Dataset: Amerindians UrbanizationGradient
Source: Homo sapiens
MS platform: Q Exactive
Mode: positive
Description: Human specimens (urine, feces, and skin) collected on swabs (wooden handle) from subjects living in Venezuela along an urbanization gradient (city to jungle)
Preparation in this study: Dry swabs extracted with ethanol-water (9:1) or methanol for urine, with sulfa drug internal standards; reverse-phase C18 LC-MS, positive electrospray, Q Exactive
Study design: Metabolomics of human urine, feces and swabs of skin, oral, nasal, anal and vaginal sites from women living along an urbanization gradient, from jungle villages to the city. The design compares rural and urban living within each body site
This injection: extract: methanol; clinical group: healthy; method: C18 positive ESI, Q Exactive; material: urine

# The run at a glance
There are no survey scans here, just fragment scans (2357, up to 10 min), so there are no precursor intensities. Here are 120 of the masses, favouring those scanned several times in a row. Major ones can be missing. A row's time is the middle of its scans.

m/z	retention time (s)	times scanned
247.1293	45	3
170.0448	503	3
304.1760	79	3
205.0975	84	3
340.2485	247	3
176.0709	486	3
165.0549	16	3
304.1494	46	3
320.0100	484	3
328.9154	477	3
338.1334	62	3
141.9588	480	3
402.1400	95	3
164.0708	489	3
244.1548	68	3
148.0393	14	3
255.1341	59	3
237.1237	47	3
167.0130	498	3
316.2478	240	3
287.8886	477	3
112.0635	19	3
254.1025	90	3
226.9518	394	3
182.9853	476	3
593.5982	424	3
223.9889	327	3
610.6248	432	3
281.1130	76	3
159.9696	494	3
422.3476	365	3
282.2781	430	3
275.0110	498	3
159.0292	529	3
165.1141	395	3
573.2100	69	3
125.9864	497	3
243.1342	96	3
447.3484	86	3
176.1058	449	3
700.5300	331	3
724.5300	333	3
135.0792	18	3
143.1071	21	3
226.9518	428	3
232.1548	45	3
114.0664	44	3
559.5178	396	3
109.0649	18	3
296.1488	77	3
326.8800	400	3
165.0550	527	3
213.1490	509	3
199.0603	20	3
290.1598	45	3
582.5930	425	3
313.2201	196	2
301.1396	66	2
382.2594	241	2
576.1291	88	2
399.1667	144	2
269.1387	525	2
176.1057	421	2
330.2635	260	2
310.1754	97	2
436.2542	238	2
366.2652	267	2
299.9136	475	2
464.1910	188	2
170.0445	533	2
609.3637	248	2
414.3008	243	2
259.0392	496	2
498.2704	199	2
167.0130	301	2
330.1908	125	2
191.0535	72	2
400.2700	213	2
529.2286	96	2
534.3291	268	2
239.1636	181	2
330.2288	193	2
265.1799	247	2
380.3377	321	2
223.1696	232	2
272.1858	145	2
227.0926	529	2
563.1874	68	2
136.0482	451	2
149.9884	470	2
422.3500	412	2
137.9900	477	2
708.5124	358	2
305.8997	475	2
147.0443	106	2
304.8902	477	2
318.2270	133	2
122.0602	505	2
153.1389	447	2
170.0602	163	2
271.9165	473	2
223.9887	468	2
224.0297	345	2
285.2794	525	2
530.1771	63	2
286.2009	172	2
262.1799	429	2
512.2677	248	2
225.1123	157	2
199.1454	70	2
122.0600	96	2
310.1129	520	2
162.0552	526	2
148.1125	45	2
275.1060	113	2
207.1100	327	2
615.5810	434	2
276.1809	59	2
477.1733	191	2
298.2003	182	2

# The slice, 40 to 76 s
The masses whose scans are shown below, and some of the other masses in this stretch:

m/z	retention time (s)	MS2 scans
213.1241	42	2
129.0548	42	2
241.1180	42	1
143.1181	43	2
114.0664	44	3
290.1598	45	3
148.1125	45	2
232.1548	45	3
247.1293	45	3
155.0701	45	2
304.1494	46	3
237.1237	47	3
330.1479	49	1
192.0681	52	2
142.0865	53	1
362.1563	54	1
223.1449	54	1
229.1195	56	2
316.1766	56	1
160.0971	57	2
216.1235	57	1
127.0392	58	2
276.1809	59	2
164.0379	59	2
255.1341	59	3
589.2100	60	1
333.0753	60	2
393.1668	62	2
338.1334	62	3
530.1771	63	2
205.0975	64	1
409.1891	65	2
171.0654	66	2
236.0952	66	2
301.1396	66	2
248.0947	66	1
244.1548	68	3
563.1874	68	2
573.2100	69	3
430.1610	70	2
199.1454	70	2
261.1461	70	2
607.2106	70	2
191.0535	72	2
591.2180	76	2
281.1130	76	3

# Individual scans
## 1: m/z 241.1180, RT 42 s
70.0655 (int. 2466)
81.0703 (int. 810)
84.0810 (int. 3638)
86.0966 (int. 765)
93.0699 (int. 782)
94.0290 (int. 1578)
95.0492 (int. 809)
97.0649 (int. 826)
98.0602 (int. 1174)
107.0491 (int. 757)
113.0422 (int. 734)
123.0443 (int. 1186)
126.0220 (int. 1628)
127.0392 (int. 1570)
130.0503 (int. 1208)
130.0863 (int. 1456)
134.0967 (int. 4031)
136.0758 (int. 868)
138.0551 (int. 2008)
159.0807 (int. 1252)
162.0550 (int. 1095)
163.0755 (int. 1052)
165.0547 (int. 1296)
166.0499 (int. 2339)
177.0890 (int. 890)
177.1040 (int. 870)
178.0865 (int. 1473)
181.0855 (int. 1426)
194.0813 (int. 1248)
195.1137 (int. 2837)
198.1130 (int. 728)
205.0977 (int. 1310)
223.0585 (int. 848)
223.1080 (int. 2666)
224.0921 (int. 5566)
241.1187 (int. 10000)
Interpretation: Likely formula C11H16N2O4 ([M+H]+, ion C11H17N2O4+). Confidence 0.72.
Fragment ions: 70.0655 = C4H8N+; 81.0703 = C6H9+; 84.0810 = C5H10N+; 86.0966 = C5H12N+; 93.0699 = C7H9+; 94.0290 = C5H4NO+; 95.0492 = C6H7O+; 97.0649 = C6H9O+; 98.0602 = C5H8NO+; 107.0491 = C7H7O+; 123.0443 = C7H7O2+; 127.0392 = C6H7O3+; 130.0503 = C5H8NO3+; 130.0863 = C6H12NO2+; 134.0967 = C9H12N+; 136.0758 = C8H10NO+; 138.0551 = C7H8NO2+; 162.0550 = C9H8NO2+; 163.0755 = C10H11O2+; 165.0547 = C9H9O3+; 166.0499 = C8H8NO3+; 178.0865 = C10H12NO2+; 181.0855 = C10H13O3+; 194.0813 = C10H12NO3+; 195.1137 = C10H15N2O2+; 198.1130 = C10H16NO3+; 205.0977 = C11H13N2O2+; 223.1080 = C11H15N2O3+; 224.0921 = C11H14NO4+; 241.1187 = C11H17N2O4+ (precursor)

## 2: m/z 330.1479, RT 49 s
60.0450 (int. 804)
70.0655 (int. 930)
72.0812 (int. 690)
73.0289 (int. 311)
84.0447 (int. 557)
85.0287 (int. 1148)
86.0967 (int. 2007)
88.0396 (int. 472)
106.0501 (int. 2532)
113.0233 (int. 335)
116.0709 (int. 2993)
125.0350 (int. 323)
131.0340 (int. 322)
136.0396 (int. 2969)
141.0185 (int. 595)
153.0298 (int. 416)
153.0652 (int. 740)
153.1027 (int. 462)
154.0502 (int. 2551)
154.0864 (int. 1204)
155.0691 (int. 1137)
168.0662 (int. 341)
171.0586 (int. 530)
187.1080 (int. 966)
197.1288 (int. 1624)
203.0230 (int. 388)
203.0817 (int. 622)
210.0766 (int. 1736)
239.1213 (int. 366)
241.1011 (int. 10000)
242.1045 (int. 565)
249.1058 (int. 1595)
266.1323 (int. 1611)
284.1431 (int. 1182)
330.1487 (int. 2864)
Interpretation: Neutral losses: CH2O2 to 284.1431, CH2O2 + H2O to 266.1323. Formula candidates: C14H24N3O4S+, score 0.81. Top candidate: [M+H]+ of C14H23N3O4S. Under C14H24N3O4S+: peaks explained: 284.1431 C13H22N3O2S+, 266.1323 C13H20N3OS+, 249.1058 C13H17N2OS+, 241.1011 C11H17N2O2S+, 210.0766 C10H12NO4+, 203.0817 C11H11N2O2+, 197.1288 C10H17N2O2+, 187.1080 C8H15N2O3+, 171.0586 C7H11N2OS+, 154.0864 C8H12NO2+, 154.0502 C7H8NO3+, 153.1027 C8H13N2O+, 153.0652 C7H9N2O2+, 153.0298 C6H5N2O3+, 141.0185 C6H5O4+, 136.0396 C7H6NO2+, 116.0709 C5H10NO2+, 106.0501 C3H8NO3+, 88.0396 C3H6NO2+, 86.0967 C5H12N+, 85.0287 C4H5O2+, 84.0447 C4H6NO+, 72.0812 C4H10N+, 70.0655 C4H8N+, 60.0450 C2H6NO+.

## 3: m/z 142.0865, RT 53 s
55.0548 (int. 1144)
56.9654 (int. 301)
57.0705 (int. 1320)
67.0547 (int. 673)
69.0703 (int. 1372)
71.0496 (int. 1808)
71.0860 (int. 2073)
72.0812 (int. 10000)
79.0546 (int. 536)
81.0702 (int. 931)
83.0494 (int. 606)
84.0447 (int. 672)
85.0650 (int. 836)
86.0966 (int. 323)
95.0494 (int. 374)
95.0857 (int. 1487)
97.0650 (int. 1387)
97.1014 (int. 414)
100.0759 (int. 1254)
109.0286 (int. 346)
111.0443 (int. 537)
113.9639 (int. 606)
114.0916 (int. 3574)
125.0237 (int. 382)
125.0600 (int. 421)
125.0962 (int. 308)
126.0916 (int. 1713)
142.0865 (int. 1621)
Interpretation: Ion formula C7H12NO2+; adduct and structure open. Confidence 1.00.
Fragment ions: 55.0548 = C4H7+; 57.0705 = C4H9+; 67.0547 = C5H7+; 69.0703 = C5H9+; 71.0496 = C4H7O+; 71.0860 = C5H11+; 72.0812 = C4H10N+; 79.0546 = C6H7+; 81.0702 = C6H9+; 83.0494 = C5H7O+; 84.0447 = C4H6NO+; 85.0650 = C5H9O+; 97.0650 = C6H9O+; 100.0759 = C5H10NO+; 111.0443 = C6H7O2+; 114.0916 = C6H12NO+; 125.0600 = C7H9O2+; 142.0865 = C7H12NO2+ (precursor)

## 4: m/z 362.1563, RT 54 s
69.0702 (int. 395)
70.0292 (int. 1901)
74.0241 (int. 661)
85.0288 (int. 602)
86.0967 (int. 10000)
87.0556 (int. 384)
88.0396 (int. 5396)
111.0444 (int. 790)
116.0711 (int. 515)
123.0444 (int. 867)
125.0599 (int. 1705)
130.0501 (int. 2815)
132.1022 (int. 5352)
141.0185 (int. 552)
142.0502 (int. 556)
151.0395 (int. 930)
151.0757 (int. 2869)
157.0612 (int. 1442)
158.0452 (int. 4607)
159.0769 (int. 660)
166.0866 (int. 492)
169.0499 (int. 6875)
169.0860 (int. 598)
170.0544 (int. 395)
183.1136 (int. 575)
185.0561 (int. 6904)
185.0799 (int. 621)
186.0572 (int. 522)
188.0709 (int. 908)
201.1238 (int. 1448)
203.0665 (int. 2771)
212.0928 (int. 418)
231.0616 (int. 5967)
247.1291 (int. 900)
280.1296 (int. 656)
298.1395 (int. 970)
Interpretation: Likely formula C14H23N3O8 ([M+H]+, ion C14H24N3O8+). Confidence 0.98. Class: Polypeptides.
Fragment ions: 70.0292 = C3H4NO+; 74.0241 = C2H4NO2+; 85.0288 = C4H5O2+; 86.0967 = C5H12N+; 88.0396 = C3H6NO2+; 111.0444 = C6H7O2+; 116.0711 = C5H10NO2+; 123.0444 = C7H7O2+; 125.0599 = C7H9O2+; 130.0501 = C5H8NO3+; 132.1022 = C6H14NO2+; 141.0185 = C6H5O4+; 142.0502 = C6H8NO3+; 151.0395 = C8H7O3+; 151.0757 = C9H11O2+; 157.0612 = C6H9N2O3+; 158.0452 = C6H8NO4+; 159.0769 = C6H11N2O3+; 166.0866 = C9H12NO2+; 169.0499 = C8H9O4+; 169.0860 = C9H13O3+; 183.1136 = C9H15N2O2+; 185.0561 = C7H9N2O4+; 188.0709 = C11H10NO2+; 201.1238 = C9H17N2O3+; 203.0665 = C7H11N2O5+; 212.0928 = C10H14NO4+; 231.0616 = C8H11N2O6+; 247.1291 = C10H19N2O5+; 280.1296 = C13H18N3O4+; 298.1395 = C13H20N3O5+
Ranked candidates for C14H23N3O8 [M+H]+: 13% Asp-Asp-Ile, CCC(C)C(NC(=O)C(CC(=O)O)NC(=O)C(N)CC(=O)O)C(=O)O; 11% Asp-Asp-Leu, CC(C)CC(NC(=O)C(CC(=O)O)NC(=O)C(N)CC(=O)O)C(=O)O; 76% something else

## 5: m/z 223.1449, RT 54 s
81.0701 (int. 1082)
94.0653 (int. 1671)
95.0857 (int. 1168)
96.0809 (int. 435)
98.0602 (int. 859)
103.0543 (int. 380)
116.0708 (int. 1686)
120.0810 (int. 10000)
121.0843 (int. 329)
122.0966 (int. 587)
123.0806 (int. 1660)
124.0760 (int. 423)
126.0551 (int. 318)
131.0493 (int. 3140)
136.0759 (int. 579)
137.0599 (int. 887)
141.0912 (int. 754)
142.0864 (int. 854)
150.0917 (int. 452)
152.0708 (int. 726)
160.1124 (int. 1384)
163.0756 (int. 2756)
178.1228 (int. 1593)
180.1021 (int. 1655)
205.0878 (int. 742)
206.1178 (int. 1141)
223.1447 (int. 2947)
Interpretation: Ion formula C12H19N2O2+; adduct and structure open. Confidence 0.91.
Fragment ions: 81.0701 = C6H9+; 94.0653 = C6H8N+; 95.0857 = C7H11+; 96.0809 = C6H10N+; 98.0602 = C5H8NO+; 116.0708 = C5H10NO2+; 120.0810 = C8H10N+; 122.0966 = C8H12N+; 123.0806 = C8H11O+; 124.0760 = C7H10NO+; 131.0493 = C9H7O+; 136.0759 = C8H10NO+; 137.0599 = C8H9O2+; 141.0912 = C8H13O2+; 142.0864 = C7H12NO2+; 150.0917 = C9H12NO+; 152.0708 = C8H10NO2+; 160.1124 = C11H14N+; 163.0756 = C10H11O2+; 178.1228 = C11H16NO+; 180.1021 = C10H14NO2+; 206.1178 = C12H16NO2+; 223.1447 = C12H19N2O2+ (precursor)

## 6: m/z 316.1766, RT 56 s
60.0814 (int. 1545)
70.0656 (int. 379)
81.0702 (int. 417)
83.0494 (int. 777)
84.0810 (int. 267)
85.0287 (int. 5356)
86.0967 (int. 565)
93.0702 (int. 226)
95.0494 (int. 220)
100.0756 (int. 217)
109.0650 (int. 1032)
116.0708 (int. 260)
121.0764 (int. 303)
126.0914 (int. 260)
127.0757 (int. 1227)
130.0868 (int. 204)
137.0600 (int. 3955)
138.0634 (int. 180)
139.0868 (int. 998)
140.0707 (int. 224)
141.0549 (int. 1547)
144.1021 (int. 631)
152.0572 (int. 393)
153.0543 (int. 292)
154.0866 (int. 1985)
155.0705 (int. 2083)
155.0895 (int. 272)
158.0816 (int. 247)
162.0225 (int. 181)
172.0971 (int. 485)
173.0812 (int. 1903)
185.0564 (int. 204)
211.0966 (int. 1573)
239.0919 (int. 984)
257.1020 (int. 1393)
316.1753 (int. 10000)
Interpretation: CAR 8:2;O2, C15H25NO6, [M+H]+; acylcarnitine by its class-specific fragments.
Fragment ions: 60.0814 = C3H10N+; 70.0656 = C4H8N+; 81.0702 = C6H9+; 83.0494 = C5H7O+; 84.0810 = C5H10N+; 85.0287 = C4H5O2+; 86.0967 = C5H12N+; 93.0702 = C7H9+; 95.0494 = C6H7O+; 100.0756 = C5H10NO+; 109.0650 = C7H9O+; 116.0708 = C5H10NO2+; 126.0914 = C7H12NO+; 127.0757 = C7H11O2+; 137.0600 = C8H9O2+; 140.0707 = C7H10NO2+; 141.0549 = C7H9O3+; 144.1021 = C7H14NO2+; 153.0543 = C8H9O3+; 154.0866 = C8H12NO2+; 155.0705 = C8H11O3+; 158.0816 = C7H12NO3+; 172.0971 = C8H14NO3+; 173.0812 = C8H13O4+; 211.0966 = C11H15O4+; 239.0919 = C12H15O5+; 257.1020 = C12H17O6+; 316.1753 = C15H26NO6+ (precursor)

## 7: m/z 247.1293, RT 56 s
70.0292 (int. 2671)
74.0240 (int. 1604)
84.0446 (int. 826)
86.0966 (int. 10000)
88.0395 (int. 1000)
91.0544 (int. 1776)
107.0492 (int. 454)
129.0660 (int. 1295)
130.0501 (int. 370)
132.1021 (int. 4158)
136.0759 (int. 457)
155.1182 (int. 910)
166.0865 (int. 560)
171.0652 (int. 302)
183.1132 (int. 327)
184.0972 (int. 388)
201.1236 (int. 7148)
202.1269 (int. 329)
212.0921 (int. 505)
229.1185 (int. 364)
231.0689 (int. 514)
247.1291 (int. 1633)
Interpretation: Likely formula C10H18N2O5 ([M+H]+, ion C10H19N2O5+). Confidence 0.97.
Fragment ions: 70.0292 = C3H4NO+; 74.0240 = C2H4NO2+; 84.0446 = C4H6NO+; 86.0966 = C5H12N+; 88.0395 = C3H6NO2+; 91.0544 = C7H7+; 107.0492 = C7H7O+; 129.0660 = C5H9N2O2+; 132.1021 = C6H14NO2+; 136.0759 = C8H10NO+; 155.1182 = C8H15N2O+; 166.0865 = C9H12NO2+; 201.1236 = C9H17N2O3+; 212.0921 = C10H14NO4+; 247.1291 = C10H19N2O5+ (precursor)
Ranked candidates for C10H18N2O5 [M+H]+: 43% beta-Aspartylleucine, CC(C)CC(NC(=O)CC(N)C(=O)O)C(=O)O; 3% Asp-Ile, CCC(C)C(NC(=O)C(N)CC(=O)O)C(=O)O; 54% something else

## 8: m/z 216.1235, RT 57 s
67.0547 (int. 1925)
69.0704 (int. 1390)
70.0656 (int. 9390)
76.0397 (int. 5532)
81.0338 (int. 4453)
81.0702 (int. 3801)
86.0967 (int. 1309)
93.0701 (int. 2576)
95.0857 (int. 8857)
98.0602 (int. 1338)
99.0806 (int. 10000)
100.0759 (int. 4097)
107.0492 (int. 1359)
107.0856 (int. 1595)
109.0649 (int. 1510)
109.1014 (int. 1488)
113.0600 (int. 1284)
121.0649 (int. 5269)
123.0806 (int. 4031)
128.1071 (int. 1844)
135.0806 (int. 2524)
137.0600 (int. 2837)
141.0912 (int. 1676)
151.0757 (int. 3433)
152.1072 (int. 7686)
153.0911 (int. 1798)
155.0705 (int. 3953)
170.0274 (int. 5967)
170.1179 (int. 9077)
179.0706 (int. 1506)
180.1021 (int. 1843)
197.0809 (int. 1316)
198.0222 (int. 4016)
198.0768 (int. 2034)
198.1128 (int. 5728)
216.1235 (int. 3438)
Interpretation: Likely formula C10H17NO4 ([M+H]+, ion C10H18NO4+). Confidence 0.92.
Fragment ions: 67.0547 = C5H7+; 69.0704 = C5H9+; 70.0656 = C4H8N+; 76.0397 = C2H6NO2+; 81.0338 = C5H5O+; 81.0702 = C6H9+; 86.0967 = C5H12N+; 93.0701 = C7H9+; 95.0857 = C7H11+; 98.0602 = C5H8NO+; 99.0806 = C6H11O+; 100.0759 = C5H10NO+; 107.0492 = C7H7O+; 107.0856 = C8H11+; 109.0649 = C7H9O+; 109.1014 = C8H13+; 113.0600 = C6H9O2+; 121.0649 = C8H9O+; 123.0806 = C8H11O+; 128.1071 = C7H14NO+; 135.0806 = C9H11O+; 137.0600 = C8H9O2+; 141.0912 = C8H13O2+; 151.0757 = C9H11O2+; 152.1072 = C9H14NO+; 153.0911 = C9H13O2+; 155.0705 = C8H11O3+; 170.1179 = C9H16NO2+; 180.1021 = C10H14NO2+; 198.1128 = C10H16NO3+; 216.1235 = C10H18NO4+ (precursor)

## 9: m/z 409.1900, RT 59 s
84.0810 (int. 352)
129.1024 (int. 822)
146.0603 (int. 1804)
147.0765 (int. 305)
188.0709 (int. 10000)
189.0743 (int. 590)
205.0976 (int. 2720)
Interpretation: Ion formula C22H25N4O4+; adduct and structure open. Confidence 0.99.
Fragment ions: 129.1024 = C6H13N2O+; 146.0603 = C9H8NO+; 188.0709 = C11H10NO2+; 205.0976 = C11H13N2O2+

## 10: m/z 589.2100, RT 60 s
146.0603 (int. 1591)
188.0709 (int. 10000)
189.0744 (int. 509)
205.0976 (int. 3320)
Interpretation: No confident match or formula.

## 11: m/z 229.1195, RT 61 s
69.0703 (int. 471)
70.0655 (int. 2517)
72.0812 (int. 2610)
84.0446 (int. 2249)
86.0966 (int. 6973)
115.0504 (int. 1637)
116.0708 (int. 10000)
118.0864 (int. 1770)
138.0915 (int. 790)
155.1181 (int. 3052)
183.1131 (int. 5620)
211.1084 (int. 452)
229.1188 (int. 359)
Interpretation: Likely formula C10H16N2O4 ([M+H]+, ion C10H17N2O4+). Confidence 0.89. Class: Carboxylic acids and derivatives.
Fragment ions: 69.0703 = C5H9+; 70.0655 = C4H8N+; 72.0812 = C4H10N+; 84.0446 = C4H6NO+; 86.0966 = C5H12N+; 115.0504 = C4H7N2O2+; 116.0708 = C5H10NO2+; 118.0864 = C5H12NO2+; 138.0915 = C8H12NO+; 155.1181 = C8H15N2O+; 183.1131 = C9H15N2O2+; 211.1084 = C10H15N2O3+; 229.1188 = C10H17N2O4+ (precursor)
Ranked candidates for C10H16N2O4 [M+H]+: 24% Pyroglutamylvaline, CC(C)C(NC(=O)C1CCC(=O)N1)C(=O)O; 3% Hydroxyprolyl-Proline, O=C(O)C1CCCN1C(=O)C1CC(O)CN1; 3% CC(C)C(N)C(=O)N1C(=O)CCC1C(=O)O; 70% something else

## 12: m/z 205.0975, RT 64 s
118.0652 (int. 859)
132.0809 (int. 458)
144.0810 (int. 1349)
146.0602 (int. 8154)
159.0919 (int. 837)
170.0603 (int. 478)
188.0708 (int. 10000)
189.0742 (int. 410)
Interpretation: [M+H]+, C11H12N2O2, NC(Cc1c[nH]c2ccccc12)C(=O)O, Tryptophan [level 2] The isomer O=C(O)CNCc1c[nH]c2ccccc12 fits about as well.
Fragment ions: 118.0652 = C8H8N+; 132.0809 = C9H10N+; 144.0810 = C10H10N+; 146.0602 = C9H8NO+; 159.0919 = C10H11N2+; 170.0603 = C11H8NO+; 188.0708 = C11H10NO2+

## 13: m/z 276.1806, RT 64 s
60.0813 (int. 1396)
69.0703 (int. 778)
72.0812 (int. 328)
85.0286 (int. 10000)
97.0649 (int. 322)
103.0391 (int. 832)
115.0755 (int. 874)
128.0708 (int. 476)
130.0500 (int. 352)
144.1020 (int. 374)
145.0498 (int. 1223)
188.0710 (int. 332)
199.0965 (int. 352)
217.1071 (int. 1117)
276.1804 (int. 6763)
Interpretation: CAR 6:0;O, C13H25NO5, [M+H]+; acylcarnitine by its class-specific fragments.
Fragment ions: 60.0813 = C3H10N+; 69.0703 = C5H9+; 85.0286 = C4H5O2+; 103.0391 = C4H7O3+; 115.0755 = C6H11O2+; 128.0708 = C6H10NO2+; 145.0498 = C6H9O4+; 217.1071 = C10H17O5+; 276.1804 = C13H26NO5+ (precursor)

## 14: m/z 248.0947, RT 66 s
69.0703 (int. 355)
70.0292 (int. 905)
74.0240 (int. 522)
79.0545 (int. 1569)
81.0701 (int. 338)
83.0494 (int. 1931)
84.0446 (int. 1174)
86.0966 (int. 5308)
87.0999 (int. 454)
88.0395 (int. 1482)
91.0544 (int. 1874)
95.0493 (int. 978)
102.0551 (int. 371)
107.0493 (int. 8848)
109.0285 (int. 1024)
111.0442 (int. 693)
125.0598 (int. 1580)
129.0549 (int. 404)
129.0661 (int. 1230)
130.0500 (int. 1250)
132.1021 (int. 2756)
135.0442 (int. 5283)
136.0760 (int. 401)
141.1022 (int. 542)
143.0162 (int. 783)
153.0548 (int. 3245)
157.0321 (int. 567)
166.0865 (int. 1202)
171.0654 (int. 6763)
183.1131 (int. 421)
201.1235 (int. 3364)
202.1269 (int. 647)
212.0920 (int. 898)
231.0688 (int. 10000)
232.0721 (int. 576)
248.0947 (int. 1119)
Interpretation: Ion formula C10H18NO4S+; adduct and structure open. Confidence 0.97.
Fragment ions: 79.0545 = C6H7+; 83.0494 = C5H7O+; 91.0544 = C7H7+; 95.0493 = C6H7O+; 107.0493 = C7H7O+; 109.0285 = C6H5O2+; 111.0442 = C6H7O2+; 125.0598 = C7H9O2+; 129.0549 = C6H9O3+; 135.0442 = C8H7O2+; 143.0162 = C6H7O2S+; 153.0548 = C8H9O3+; 157.0321 = C7H9O2S+; 166.0865 = C9H12NO2+; 171.0654 = C8H11O4+; 212.0920 = C10H14NO4+; 231.0688 = C10H15O4S+; 248.0947 = C10H18NO4S+ (precursor)

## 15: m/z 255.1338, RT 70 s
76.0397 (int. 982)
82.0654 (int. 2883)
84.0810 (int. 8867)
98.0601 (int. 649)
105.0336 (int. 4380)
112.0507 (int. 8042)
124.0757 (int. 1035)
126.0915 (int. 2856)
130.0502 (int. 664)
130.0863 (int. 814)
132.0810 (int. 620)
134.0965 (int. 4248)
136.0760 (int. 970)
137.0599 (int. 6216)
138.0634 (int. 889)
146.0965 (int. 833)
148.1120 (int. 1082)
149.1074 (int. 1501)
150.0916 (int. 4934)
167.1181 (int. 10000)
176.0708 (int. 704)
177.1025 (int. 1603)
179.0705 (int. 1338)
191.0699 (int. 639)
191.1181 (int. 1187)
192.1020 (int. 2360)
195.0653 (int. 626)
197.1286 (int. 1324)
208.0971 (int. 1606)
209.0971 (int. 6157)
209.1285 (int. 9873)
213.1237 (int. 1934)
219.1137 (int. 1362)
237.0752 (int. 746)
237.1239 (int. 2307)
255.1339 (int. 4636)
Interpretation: Tentative composition C12H19N2O4+. Confidence 0.77.
Fragment ions: 76.0397 = C2H6NO2+; 82.0654 = C5H8N+; 84.0810 = C5H10N+; 98.0601 = C5H8NO+; 105.0336 = C7H5O+; 124.0757 = C7H10NO+; 126.0915 = C7H12NO+; 130.0502 = C5H8NO3+; 130.0863 = C6H12NO2+; 132.0810 = C9H10N+; 134.0965 = C9H12N+; 136.0760 = C8H10NO+; 137.0599 = C8H9O2+; 146.0965 = C10H12N+; 148.1120 = C10H14N+; 149.1074 = C9H13N2+; 150.0916 = C9H12NO+; 167.1181 = C9H15N2O+; 176.0708 = C10H10NO2+; 177.1025 = C10H13N2O+; 179.0705 = C10H11O3+; 191.0699 = C11H11O3+; 191.1181 = C11H15N2O+; 192.1020 = C11H14NO2+; 195.0653 = C10H11O4+; 197.1286 = C10H17N2O2+; 208.0971 = C11H14NO3+; 209.1285 = C11H17N2O2+; 213.1237 = C10H17N2O3+; 219.1137 = C12H15N2O2+; 237.1239 = C12H17N2O3+; 255.1339 = C12H19N2O4+ (precursor)
Ranked candidates for C12H18N2O4 [M+H]+: 8% 2-acetamido-6-(5-oxo-2H-pyrrol-1-yl)hexanoic acid, CC(=O)NC(CCCCN1CC=CC1=O)C(=O)O; 4% pyrraline, NC(CCCCn1c(C=O)ccc1CO)C(=O)O; 4% CC#CC(=O)NCCCCC(NC(C)=O)C(=O)O (in silico); 84% something else

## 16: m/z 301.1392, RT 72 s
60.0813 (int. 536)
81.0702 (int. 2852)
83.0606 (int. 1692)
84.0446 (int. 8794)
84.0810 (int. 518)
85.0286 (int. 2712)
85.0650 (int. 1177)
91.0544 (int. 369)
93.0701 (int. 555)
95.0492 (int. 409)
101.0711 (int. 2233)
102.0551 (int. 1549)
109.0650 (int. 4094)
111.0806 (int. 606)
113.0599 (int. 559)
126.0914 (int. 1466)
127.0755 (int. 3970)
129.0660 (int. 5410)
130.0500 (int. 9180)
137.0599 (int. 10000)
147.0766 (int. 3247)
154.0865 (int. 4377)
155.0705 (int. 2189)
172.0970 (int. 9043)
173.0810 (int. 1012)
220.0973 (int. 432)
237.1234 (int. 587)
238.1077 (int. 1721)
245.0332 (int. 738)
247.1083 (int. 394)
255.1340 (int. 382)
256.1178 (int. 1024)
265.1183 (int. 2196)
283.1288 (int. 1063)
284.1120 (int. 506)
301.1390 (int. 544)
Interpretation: Ion formula C13H21N2O6+; adduct and structure open. Confidence 1.00.
Fragment ions: 60.0813 = C3H10N+; 81.0702 = C6H9+; 83.0606 = C4H7N2+; 84.0446 = C4H6NO+; 84.0810 = C5H10N+; 85.0286 = C4H5O2+; 85.0650 = C5H9O+; 93.0701 = C7H9+; 95.0492 = C6H7O+; 101.0711 = C4H9N2O+; 102.0551 = C4H8NO2+; 109.0650 = C7H9O+; 111.0806 = C7H11O+; 113.0599 = C6H9O2+; 126.0914 = C7H12NO+; 127.0755 = C7H11O2+; 129.0660 = C5H9N2O2+; 130.0500 = C5H8NO3+; 137.0599 = C8H9O2+; 147.0766 = C5H11N2O3+; 154.0865 = C8H12NO2+; 155.0705 = C8H11O3+; 172.0970 = C8H14NO3+; 173.0810 = C8H13O4+; 220.0973 = C12H14NO3+; 237.1234 = C12H17N2O3+; 238.1077 = C12H16NO4+; 256.1178 = C12H18NO5+; 265.1183 = C13H17N2O4+; 283.1288 = C13H19N2O5+; 284.1120 = C13H18NO6+; 301.1390 = C13H21N2O6+ (precursor)

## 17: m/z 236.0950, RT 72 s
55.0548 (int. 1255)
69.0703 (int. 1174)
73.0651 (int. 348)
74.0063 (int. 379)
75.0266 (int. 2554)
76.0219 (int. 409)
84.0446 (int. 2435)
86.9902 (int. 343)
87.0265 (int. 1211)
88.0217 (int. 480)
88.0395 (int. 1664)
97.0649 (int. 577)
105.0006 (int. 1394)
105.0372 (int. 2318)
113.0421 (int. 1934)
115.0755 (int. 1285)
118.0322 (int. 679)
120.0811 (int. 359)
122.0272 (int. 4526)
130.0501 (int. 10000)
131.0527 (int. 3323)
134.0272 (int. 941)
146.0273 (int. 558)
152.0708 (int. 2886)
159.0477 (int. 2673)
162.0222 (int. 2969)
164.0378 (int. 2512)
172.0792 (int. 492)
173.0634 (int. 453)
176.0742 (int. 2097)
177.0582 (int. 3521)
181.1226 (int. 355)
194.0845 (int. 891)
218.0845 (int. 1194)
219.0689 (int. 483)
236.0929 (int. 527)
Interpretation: Likely formula C9H17NO4S ([M+H]+, ion C9H18NO4S+). Confidence 0.96. Class: Carboxylic acids and derivatives.
Fragment ions: 55.0548 = C4H7+; 69.0703 = C5H9+; 75.0266 = C3H7S+; 76.0219 = C2H6NS+; 84.0446 = C4H6NO+; 87.0265 = C4H7S+; 88.0217 = C3H6NS+; 88.0395 = C3H6NO2+; 97.0649 = C6H9O+; 105.0006 = C3H5O2S+; 105.0372 = C4H9OS+; 113.0421 = C6H9S+; 115.0755 = C6H11O2+; 118.0322 = C4H8NOS+; 122.0272 = C3H8NO2S+; 130.0501 = C5H8NO3+; 134.0272 = C4H8NO2S+; 146.0273 = C5H8NO2S+; 152.0708 = C8H10NO2+; 159.0477 = C7H11O2S+; 162.0222 = C5H8NO3S+; 164.0378 = C5H10NO3S+; 172.0792 = C8H14NOS+; 173.0634 = C8H13O2S+; 176.0742 = C7H14NO2S+; 177.0582 = C7H13O3S+; 194.0845 = C7H16NO3S+; 218.0845 = C9H16NO3S+; 219.0689 = C9H15O4S+; 236.0929 = C9H18NO4S+ (precursor)
Ranked candidates for C9H17NO4S [M+H]+: 12% 2-acetamido-3-(4-hydroxybutan-2-ylsulfanyl)propanoic acid, CC(=O)NC(CSC(C)CCO)C(=O)O; 5% CC(=O)NC(CSCC(C)CO)C(=O)O; 83% something else

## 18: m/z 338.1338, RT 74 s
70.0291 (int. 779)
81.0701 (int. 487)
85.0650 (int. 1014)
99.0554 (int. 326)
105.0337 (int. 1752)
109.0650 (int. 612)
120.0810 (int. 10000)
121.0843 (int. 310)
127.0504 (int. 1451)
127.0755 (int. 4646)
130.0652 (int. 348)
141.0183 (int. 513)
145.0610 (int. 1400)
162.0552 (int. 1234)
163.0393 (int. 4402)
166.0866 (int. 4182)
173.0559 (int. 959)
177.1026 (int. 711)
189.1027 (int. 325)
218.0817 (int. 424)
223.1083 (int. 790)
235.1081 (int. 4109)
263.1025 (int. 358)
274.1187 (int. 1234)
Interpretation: [M+H]+ of C15H19N3O6; a weak lead is Asp-Gly-Phe, NC(CC(=O)O)C(=O)NCC(=O)NC(Cc1ccccc1)C(=O)O or something close to it. Confidence 0.51.
Fragment ions: 70.0291 = C3H4NO+; 81.0701 = C6H9+; 85.0650 = C5H9O+; 105.0337 = C7H5O+; 109.0650 = C7H9O+; 120.0810 = C8H10N+; 127.0504 = C5H7N2O2+; 127.0755 = C7H11O2+; 141.0183 = C6H5O4+; 145.0610 = C5H9N2O3+; 162.0552 = C9H8NO2+; 163.0393 = C9H7O3+; 166.0866 = C9H12NO2+; 173.0559 = C6H9N2O4+; 177.1026 = C10H13N2O+; 218.0817 = C12H12NO3+; 223.1083 = C11H15N2O3+; 235.1081 = C12H15N2O3+; 274.1187 = C14H16N3O3+
Ranked candidates for C15H19N3O6 [M+H]+: 22% Asp-Gly-Phe, NC(CC(=O)O)C(=O)NCC(=O)NC(Cc1ccccc1)C(=O)O; 78% something else

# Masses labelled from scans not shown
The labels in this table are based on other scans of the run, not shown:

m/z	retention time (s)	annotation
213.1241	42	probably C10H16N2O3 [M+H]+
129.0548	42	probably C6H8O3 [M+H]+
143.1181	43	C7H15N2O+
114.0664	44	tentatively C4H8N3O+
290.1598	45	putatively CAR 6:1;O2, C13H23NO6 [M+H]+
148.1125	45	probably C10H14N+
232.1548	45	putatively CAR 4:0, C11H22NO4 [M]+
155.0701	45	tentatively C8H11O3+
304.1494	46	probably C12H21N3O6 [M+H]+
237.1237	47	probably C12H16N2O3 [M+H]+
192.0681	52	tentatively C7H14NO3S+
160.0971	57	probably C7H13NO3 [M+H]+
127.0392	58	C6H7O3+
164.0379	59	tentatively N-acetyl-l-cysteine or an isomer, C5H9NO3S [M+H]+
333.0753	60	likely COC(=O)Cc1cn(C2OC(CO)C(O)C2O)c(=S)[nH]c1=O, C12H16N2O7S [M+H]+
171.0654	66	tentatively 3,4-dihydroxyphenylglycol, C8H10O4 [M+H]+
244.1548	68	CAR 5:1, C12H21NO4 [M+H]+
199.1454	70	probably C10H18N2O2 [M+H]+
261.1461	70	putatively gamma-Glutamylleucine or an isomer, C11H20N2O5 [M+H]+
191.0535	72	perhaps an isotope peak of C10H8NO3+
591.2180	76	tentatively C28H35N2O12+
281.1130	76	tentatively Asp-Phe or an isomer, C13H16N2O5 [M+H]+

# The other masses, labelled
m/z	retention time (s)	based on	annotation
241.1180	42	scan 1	probably C11H16N2O4 [M+H]+
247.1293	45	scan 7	probably C10H18N2O5 [M+H]+
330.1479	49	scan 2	unlabelled
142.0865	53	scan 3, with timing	probably [M+H-H2O]+ of the molecule that gives 160.0971 (C7H13NO3)
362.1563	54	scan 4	probably C14H23N3O8 [M+H]+
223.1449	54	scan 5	C12H19N2O2+
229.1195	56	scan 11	probably C10H16N2O4 [M+H]+
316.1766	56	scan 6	CAR 8:2;O2, C15H25NO6 [M+H]+
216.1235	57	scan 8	probably C10H17NO4 [M+H]+
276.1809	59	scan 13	CAR 6:0;O, C13H25NO5 [M+H]+
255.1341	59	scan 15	tentatively C12H19N2O4+
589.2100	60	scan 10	unlabelled
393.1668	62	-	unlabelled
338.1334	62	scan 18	tentatively Asp-Gly-Phe or an isomer, C15H19N3O6 [M+H]+
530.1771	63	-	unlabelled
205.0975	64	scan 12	putatively Tryptophan or an isomer, C11H12N2O2 [M+H]+
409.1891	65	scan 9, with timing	probably [2M+H]+ of the molecule that gives 205.0975 (putatively Tryptophan or an isomer)
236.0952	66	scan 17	probably C9H17NO4S [M+H]+
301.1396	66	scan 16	C13H21N2O6+
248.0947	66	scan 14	C10H18NO4S+
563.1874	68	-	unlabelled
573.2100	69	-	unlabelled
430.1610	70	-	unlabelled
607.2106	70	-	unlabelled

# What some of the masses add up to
- At 57 s, 2 masses probably come from one molecule, C7H13NO3: 160.0971 [M+H]+ and 142.0865 [M+H-H2O]+.
- At 64 s, 2 masses probably come from one molecule, putatively Tryptophan or an isomer (C11H12N2O2): 205.0975 [M+H]+ and 409.1891 [2M+H]+.